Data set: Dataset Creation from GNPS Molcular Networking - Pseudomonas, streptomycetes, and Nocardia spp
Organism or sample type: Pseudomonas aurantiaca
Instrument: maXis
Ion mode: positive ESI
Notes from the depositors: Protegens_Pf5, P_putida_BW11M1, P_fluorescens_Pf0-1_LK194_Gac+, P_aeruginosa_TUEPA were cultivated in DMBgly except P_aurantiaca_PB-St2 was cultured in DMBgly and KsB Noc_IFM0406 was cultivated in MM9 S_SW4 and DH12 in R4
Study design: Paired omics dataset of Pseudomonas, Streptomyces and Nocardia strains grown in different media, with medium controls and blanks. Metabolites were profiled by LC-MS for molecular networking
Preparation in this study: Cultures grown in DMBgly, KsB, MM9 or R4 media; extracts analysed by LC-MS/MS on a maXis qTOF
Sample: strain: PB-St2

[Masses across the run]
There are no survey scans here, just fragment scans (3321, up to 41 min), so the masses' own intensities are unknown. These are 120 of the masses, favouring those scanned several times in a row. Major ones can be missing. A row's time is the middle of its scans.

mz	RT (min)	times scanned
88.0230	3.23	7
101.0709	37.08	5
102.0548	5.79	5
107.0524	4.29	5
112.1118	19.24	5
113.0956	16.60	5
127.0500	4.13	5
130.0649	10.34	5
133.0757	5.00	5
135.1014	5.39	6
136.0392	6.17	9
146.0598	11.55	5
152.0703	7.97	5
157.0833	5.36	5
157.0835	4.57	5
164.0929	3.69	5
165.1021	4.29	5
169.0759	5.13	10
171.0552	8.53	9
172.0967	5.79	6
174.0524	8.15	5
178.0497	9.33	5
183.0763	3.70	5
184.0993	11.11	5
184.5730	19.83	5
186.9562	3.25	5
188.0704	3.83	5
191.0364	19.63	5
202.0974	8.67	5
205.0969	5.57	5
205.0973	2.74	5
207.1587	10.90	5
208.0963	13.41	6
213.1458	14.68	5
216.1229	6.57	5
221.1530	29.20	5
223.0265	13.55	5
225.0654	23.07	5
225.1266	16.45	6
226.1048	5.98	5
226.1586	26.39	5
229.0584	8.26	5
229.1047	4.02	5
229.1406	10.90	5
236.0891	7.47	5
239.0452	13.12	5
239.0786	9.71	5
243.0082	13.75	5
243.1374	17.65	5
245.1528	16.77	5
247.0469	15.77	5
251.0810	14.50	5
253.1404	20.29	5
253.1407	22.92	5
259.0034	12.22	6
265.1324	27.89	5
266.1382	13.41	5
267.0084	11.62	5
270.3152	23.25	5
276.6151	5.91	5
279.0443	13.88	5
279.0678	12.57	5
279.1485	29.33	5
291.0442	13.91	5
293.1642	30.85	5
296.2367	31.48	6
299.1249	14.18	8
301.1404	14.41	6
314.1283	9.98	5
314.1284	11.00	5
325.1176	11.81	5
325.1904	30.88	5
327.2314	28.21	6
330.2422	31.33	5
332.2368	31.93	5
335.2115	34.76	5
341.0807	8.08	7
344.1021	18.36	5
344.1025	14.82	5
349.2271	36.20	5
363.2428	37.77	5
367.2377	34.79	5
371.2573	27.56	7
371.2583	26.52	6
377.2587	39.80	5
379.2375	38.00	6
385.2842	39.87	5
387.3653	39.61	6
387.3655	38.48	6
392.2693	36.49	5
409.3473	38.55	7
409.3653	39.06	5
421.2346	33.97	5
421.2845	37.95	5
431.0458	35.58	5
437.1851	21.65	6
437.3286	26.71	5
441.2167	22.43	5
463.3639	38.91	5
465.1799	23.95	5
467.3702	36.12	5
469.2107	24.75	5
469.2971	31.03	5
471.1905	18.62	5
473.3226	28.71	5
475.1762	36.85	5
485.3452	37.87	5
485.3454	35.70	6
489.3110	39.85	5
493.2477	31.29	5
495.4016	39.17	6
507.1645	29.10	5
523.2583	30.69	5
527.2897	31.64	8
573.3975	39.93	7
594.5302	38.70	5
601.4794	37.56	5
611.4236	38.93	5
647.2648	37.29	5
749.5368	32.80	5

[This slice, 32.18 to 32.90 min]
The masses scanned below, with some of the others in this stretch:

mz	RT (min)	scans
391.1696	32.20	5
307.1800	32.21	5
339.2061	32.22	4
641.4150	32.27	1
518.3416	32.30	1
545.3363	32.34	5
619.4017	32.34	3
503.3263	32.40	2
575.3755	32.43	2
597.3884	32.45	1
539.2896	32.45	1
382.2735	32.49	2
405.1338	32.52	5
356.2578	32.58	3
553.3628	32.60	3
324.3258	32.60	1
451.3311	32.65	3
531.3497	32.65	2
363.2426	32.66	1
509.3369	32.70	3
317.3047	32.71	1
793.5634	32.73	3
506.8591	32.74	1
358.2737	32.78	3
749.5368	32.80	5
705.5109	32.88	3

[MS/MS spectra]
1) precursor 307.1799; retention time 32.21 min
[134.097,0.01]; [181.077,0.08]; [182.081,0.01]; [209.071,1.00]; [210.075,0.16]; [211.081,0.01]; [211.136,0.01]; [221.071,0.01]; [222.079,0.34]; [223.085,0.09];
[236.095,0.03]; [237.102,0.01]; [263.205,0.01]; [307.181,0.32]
Best ion formula, uncertain: C20H23N2O+.
Fragment ions:
  181.077 = C12H9N2+ loss of C8H14O
  209.071 = C13H9N2O+ loss of C7H14
  222.079 = C14H10N2O+•
  307.181 = C20H23N2O+ precursor

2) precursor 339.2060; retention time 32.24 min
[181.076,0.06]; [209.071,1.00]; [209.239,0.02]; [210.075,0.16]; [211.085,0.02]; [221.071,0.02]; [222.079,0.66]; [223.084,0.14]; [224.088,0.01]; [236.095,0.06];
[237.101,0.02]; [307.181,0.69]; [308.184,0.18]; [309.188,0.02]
Likely formula C21H26N2O2 ([M+H]+, ion C21H27N2O2+).
Fragment ions:
  181.076 = C12H9N2+ loss of C9H18O2
  209.071 = C13H9N2O+ loss of C8H18O
  222.079 = C14H10N2O+•
  307.181 = C20H23N2O+ loss of CH4O

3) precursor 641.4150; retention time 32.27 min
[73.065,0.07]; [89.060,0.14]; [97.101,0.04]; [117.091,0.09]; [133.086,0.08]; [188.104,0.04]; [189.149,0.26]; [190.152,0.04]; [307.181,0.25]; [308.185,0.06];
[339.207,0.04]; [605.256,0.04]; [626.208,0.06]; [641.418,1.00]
By mass alone: 97.101 C7H13+, 89.060 C4H9O2+. Often a marker: 89.060 (polyethylene glycol unit); isomers are possible. Formula: undetermined. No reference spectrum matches.

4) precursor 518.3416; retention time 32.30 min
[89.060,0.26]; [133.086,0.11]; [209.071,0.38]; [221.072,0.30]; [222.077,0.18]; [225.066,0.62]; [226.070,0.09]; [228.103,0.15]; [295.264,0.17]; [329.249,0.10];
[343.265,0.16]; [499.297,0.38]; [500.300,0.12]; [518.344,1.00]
By mass alone: 133.086 C6H13O3+, 89.060 C4H9O2+. Often a marker: 133.086 (polyethylene glycol unit), 89.060 (polyethylene glycol unit); isomers are possible. Formula: undetermined. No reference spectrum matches.

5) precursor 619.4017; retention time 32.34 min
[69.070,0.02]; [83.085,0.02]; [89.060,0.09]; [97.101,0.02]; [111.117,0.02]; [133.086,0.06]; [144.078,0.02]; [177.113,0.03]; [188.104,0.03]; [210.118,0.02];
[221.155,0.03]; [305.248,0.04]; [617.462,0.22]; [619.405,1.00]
Best ion formula, uncertain: C30H60NaO11+.
Fragment ions:
  69.070 = C5H9+
  83.085 = C6H11+
  89.060 = C4H9O2+
  97.101 = C7H13+
  111.117 = C8H15+
  133.086 = C6H13O3+
  177.113 = C8H17O4+
  221.155 = C14H21O2+
  305.248 = C20H33O2+

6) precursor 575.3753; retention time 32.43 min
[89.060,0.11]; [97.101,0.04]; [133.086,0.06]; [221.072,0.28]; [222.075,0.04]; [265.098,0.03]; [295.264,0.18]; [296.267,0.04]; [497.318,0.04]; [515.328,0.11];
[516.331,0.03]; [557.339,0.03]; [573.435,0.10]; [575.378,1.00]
The ion is C28H56NaO10+. A better scan would help confirm this.

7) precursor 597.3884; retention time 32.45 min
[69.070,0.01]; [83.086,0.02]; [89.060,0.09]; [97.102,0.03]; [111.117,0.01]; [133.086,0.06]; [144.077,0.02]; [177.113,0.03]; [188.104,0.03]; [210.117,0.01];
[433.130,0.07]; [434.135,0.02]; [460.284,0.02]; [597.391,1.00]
By mass alone: 111.117 C8H15+, 97.102 C7H13+, 89.060 C4H9O2+, 83.086 C6H11+, 69.070 C5H9+. Often a marker: 89.060 (polyethylene glycol unit); isomers are possible. Formula: undetermined. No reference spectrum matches.

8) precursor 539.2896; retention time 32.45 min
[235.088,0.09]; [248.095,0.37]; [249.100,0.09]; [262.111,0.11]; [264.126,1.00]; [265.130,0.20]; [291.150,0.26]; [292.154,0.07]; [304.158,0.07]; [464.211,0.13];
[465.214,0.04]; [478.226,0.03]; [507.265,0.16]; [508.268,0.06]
Best ion formula, uncertain: C34H39N2O4+.
Fragment ions:
  235.088 = C15H11N2O+
  248.095 = C16H12N2O+•
  262.111 = C17H14N2O+•
  264.126 = C17H16N2O+•
  291.150 = C19H19N2O+
  464.211 = C30H28N2O3+•
  507.265 = C33H35N2O3+ loss of CH4O
Possible structures for C34H38N2O4 [M+H]+ (probability):
  CC(C)C1CCC1C1CCC1c1cc2cc(COc3ccccc3CC(=O)O)cc(-c3ccnc(CN)c3)c2o1 (29%)
  not listed (71%)

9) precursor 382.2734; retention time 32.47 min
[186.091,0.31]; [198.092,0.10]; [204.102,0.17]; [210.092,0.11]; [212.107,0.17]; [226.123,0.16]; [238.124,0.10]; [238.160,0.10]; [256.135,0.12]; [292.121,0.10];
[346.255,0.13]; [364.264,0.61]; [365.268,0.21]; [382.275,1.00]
The ion is C25H36NO2+.
Fragment ions:
  186.091 = C12H12NO+ loss of C13H24O
  198.092 = C13H12NO+ loss of C12H24O
  204.102 = C12H14NO2+ loss of C13H22
  210.092 = C14H12NO+ loss of C11H24O
  212.107 = C14H14NO+ loss of C11H22O
  226.123 = C15H16NO+ loss of C10H20O
  238.124 = C16H16NO+ loss of C9H20O
  238.160 = C17H20N+ loss of C8H16O2
  256.135 = C16H18NO2+ loss of C9H18
  346.255 = C25H32N+ loss of 2 H2O
  364.264 = C25H34NO+ loss of H2O
  382.275 = C25H36NO2+ precursor

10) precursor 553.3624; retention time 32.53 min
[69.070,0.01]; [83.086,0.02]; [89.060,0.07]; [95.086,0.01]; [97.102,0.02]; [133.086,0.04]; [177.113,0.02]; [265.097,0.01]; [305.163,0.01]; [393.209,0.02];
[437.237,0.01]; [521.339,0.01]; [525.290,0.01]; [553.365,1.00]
Losses from the precursor: CH4O to 521.339. By mass alone: 97.102 C7H13+, 95.086 C7H11+, 89.060 C4H9O2+, 83.086 C6H11+, 69.070 C5H9+. Often a marker: 89.060 (polyethylene glycol unit); isomers are possible. Formula: undetermined. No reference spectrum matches.

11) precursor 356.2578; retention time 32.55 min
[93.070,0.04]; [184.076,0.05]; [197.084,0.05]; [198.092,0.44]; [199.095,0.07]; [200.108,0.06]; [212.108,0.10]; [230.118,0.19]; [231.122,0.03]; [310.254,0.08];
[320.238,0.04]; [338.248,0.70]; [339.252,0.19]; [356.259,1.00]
Likely formula C23H33NO2 ([M+H]+, ion C23H34NO2+).
Fragment ions:
  93.070 = C7H9+
  184.076 = C12H10NO+ loss of C11H24O
  198.092 = C13H12NO+ loss of C10H22O
  200.108 = C13H14NO+ loss of C10H20O
  212.108 = C14H14NO+ loss of C9H20O
  230.118 = C14H16NO2+ loss of C9H18
  310.254 = C22H32N+ loss of CH2O2
  320.238 = C23H30N+ loss of 2 H2O
  338.248 = C23H32NO+ loss of H2O
  356.259 = C23H34NO2+ precursor

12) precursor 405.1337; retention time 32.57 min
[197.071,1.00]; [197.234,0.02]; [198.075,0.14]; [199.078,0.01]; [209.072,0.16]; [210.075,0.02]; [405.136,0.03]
Formula: undetermined. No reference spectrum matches.

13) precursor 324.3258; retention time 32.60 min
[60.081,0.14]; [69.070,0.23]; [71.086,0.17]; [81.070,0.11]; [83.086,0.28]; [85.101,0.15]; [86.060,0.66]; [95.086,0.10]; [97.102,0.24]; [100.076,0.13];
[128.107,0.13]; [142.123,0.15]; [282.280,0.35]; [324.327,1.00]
Tentatively the lipid FA 16:1 amide of isoamylamine (C21H41NO, [M+H]+).
Fragment ions:
  60.081 = C3H10N+
  69.070 = C5H9+
  71.086 = C5H11+
  81.070 = C6H9+
  83.086 = C6H11+
  85.101 = C6H13+
  86.060 = C4H8NO+
  95.086 = C7H11+
  97.102 = C7H13+
  100.076 = C5H10NO+
  128.107 = C7H14NO+ loss of C14H28
  142.123 = C8H16NO+ loss of C13H26
  282.280 = C18H36NO+ loss of C3H6
  324.327 = C21H42NO+ precursor

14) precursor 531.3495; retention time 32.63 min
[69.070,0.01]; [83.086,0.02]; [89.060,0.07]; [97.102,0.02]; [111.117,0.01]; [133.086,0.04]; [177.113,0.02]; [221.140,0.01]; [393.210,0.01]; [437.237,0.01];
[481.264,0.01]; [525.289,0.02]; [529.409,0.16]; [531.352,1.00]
By mass alone: 111.117 C8H15+, 97.102 C7H13+, 89.060 C4H9O2+, 83.086 C6H11+, 69.070 C5H9+. Often a marker: 89.060 (polyethylene glycol unit); isomers are possible. Formula: undetermined. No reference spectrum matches.

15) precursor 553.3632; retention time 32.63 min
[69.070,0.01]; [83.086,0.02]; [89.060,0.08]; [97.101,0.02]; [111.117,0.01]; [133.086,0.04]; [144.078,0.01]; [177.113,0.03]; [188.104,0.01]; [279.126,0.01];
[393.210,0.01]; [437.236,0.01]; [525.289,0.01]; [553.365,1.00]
By mass alone: 111.117 C8H15+, 97.101 C7H13+, 89.060 C4H9O2+, 83.086 C6H11+, 69.070 C5H9+. Often a marker: 89.060 (polyethylene glycol unit); isomers are possible. Formula: undetermined. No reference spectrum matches.

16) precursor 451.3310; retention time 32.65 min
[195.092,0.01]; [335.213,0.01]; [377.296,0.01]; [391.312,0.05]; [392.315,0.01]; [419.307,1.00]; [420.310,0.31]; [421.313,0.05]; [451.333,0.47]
Likely formula C29H42N2O2 ([M+H]+, ion C29H43N2O2+).
Fragment ions:
  391.312 = C27H39N2+ loss of C2H4O2
  419.307 = C28H39N2O+ loss of CH4O
  451.333 = C29H43N2O2+ precursor

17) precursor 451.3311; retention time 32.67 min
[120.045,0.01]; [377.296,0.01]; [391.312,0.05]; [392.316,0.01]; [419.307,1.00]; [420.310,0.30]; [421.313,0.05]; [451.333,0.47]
Likely formula C29H42N2O2 ([M+H]+, ion C29H43N2O2+).
Fragment ions:
  391.312 = C27H39N2+ loss of C2H4O2
  419.307 = C28H39N2O+ loss of CH4O
  451.333 = C29H43N2O2+ precursor

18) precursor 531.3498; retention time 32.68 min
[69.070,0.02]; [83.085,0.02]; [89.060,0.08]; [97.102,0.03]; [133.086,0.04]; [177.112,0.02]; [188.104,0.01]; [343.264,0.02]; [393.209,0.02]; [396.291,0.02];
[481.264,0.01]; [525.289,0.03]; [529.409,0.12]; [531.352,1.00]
By mass alone: 97.102 C7H13+, 89.060 C4H9O2+, 83.085 C6H11+, 69.070 C5H9+. Often a marker: 89.060 (polyethylene glycol unit); isomers are possible. Formula: undetermined. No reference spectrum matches.

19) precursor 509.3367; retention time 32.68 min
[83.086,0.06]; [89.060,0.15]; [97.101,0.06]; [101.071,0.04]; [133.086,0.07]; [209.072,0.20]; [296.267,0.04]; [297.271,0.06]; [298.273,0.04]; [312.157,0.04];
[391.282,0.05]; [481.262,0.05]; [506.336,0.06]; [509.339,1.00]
By mass alone: 101.071 C4H9N2O+, 97.101 C7H13+, 89.060 C4H9O2+, 83.086 C6H11+. Often a marker: 89.060 (polyethylene glycol unit); isomers are possible. Formula: undetermined. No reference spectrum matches.

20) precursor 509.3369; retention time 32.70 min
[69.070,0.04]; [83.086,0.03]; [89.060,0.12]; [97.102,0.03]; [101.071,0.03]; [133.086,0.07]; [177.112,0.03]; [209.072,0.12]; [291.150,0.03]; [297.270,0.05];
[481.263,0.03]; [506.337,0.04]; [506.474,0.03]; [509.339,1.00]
By mass alone: 101.071 C4H9N2O+, 97.102 C7H13+, 89.060 C4H9O2+, 83.086 C6H11+, 69.070 C5H9+. Often a marker: 89.060 (polyethylene glycol unit); isomers are possible. Formula: undetermined. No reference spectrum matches.

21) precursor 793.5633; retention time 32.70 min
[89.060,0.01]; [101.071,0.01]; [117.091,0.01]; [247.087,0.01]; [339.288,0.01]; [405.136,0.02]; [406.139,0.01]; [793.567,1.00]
Likely formula C40H82O13 ([M+Na]+, ion C40H82NaO13+). This ion alone may not settle the call.
Fragment ions:
  89.060 = C4H9O2+
  117.091 = C6H13O2+
  793.567 = C40H82NaO13+ precursor

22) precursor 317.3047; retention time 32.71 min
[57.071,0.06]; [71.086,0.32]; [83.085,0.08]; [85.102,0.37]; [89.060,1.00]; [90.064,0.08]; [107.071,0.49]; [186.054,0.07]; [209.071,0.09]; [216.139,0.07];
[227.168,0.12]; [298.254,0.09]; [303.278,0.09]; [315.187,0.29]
Likely formula C19H40O3 ([M+H]+, ion C19H41O3+).
Fragment ions:
  71.086 = C5H11+
  83.085 = C6H11+
  85.102 = C6H13+
  107.071 = C4H11O3+
Possible structures for C19H40O3 [M+H]+ (probability):
  2-(2-pentadecoxyethoxy)ethanol, CCCCCCCCCCCCCCCOCCOCCO (14%)
  not listed (86%)

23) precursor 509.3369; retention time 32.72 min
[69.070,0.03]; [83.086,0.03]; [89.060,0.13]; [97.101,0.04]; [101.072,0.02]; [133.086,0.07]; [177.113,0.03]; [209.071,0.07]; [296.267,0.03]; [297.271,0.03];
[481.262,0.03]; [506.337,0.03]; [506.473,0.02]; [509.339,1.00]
By mass alone: 101.072 C4H9N2O+, 97.101 C7H13+, 89.060 C4H9O2+, 83.086 C6H11+, 69.070 C5H9+. Often a marker: 89.060 (polyethylene glycol unit); isomers are possible. Formula: undetermined. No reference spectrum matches.

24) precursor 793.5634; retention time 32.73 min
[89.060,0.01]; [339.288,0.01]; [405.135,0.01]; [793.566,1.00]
The ion is C40H82NaO13+. This ion alone may not settle the call.
Fragment ions:
  89.060 = C4H9O2+
  793.566 = C40H82NaO13+ precursor

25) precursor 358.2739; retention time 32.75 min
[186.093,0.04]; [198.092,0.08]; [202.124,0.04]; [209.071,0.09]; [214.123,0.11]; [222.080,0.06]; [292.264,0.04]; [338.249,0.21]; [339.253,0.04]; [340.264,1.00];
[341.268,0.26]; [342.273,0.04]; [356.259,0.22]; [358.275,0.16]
Best ion formula, uncertain: C23H36NO2+.
Fragment ions:
  186.093 = C12H12NO+ loss of C11H24O
  202.124 = C13H16NO+ loss of C10H20O
  214.123 = C14H16NO+ loss of C9H20O
  292.264 = C19H34NO+ loss of C4H2O
  340.264 = C23H34NO+ loss of H2O
  358.275 = C23H36NO2+ precursor

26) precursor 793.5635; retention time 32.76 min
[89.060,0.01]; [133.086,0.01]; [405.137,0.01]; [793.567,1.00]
Likely formula C40H82O13 ([M+Na]+, ion C40H82NaO13+). This ion alone may not settle the call.
Fragment ions:
  89.060 = C4H9O2+
  133.086 = C6H13O3+
  793.567 = C40H82NaO13+ precursor

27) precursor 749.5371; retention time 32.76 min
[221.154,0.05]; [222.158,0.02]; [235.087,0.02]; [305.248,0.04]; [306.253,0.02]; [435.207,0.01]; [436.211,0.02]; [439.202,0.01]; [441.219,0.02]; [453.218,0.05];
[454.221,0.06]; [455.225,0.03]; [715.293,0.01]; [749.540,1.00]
The ion is C38H78NaO12+. This ion alone may not settle the call.

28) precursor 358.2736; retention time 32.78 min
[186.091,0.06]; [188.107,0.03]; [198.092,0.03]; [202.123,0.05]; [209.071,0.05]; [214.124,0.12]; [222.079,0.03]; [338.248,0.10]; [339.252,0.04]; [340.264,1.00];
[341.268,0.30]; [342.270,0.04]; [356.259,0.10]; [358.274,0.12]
Best ion formula, uncertain: C23H36NO2+.
Fragment ions:
  186.091 = C12H12NO+ loss of C11H24O
  202.123 = C13H16NO+ loss of C10H20O
  214.124 = C14H16NO+ loss of C9H20O
  340.264 = C23H34NO+ loss of H2O
  358.274 = C23H36NO2+ precursor

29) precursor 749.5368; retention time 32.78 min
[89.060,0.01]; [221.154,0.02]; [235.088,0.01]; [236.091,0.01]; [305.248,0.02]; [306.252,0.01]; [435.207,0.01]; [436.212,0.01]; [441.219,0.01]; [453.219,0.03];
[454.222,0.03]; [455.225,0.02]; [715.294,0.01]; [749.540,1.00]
The ion is C38H78NaO12+. This ion alone may not settle the call.

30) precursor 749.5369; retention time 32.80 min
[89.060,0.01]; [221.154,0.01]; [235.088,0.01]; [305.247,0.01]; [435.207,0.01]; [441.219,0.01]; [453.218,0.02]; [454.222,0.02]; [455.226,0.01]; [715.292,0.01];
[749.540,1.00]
Best ion formula, uncertain: C38H78NaO12+. This ion alone may not settle the call.

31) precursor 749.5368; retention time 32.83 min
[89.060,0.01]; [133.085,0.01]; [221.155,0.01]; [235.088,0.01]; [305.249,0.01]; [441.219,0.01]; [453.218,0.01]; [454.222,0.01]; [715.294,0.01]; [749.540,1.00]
Best ion formula, uncertain: C38H78NaO12+. This ion alone may not settle the call.

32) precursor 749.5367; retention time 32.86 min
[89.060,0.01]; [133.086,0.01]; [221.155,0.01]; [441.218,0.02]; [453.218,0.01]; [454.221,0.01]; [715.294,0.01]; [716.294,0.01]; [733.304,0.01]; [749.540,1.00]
Best ion formula, uncertain: C38H78NaO12+. This ion alone may not settle the call.

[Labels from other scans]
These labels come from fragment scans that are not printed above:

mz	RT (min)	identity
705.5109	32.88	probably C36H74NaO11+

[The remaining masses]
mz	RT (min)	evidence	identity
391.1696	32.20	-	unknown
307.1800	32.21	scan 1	tentatively C20H23N2O+
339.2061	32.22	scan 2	probably C21H26N2O2 [M+H]+
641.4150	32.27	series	probably a PEG-type polymer or detergent, one of a series with steps of C2H4O
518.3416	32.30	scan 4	unknown
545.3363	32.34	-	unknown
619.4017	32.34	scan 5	tentatively C30H60NaO11+, in a PEG-type series, so probably a contaminant
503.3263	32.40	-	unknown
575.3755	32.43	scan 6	probably C28H56NaO10+, in a PEG-type series, so probably a contaminant
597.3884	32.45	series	probably a PEG-type polymer or detergent, one of a series with steps of C2H4O
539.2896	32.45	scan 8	tentatively C34H39N2O4+
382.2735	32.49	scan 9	C25H36NO2+
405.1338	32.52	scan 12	unknown
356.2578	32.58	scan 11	probably C23H33NO2 [M+H]+
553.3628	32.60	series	probably a PEG-type polymer or detergent, one of a series with steps of C2H4O
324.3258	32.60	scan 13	tentatively FA 16:1 amide of isoamylamine, C21H41NO [M+H]+
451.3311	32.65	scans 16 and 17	probably C29H42N2O2 [M+H]+
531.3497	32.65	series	probably a PEG-type polymer or detergent, one of a series with steps of C2H4O
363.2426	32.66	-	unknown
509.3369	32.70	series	probably a PEG-type polymer or detergent, one of a series with steps of C2H4O
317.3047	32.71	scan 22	probably C19H40O3 [M+H]+
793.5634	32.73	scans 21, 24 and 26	probably C40H82O13 [M+Na]+
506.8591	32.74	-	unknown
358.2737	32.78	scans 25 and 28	tentatively C23H36NO2+
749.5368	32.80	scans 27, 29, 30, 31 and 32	probably C38H78NaO12+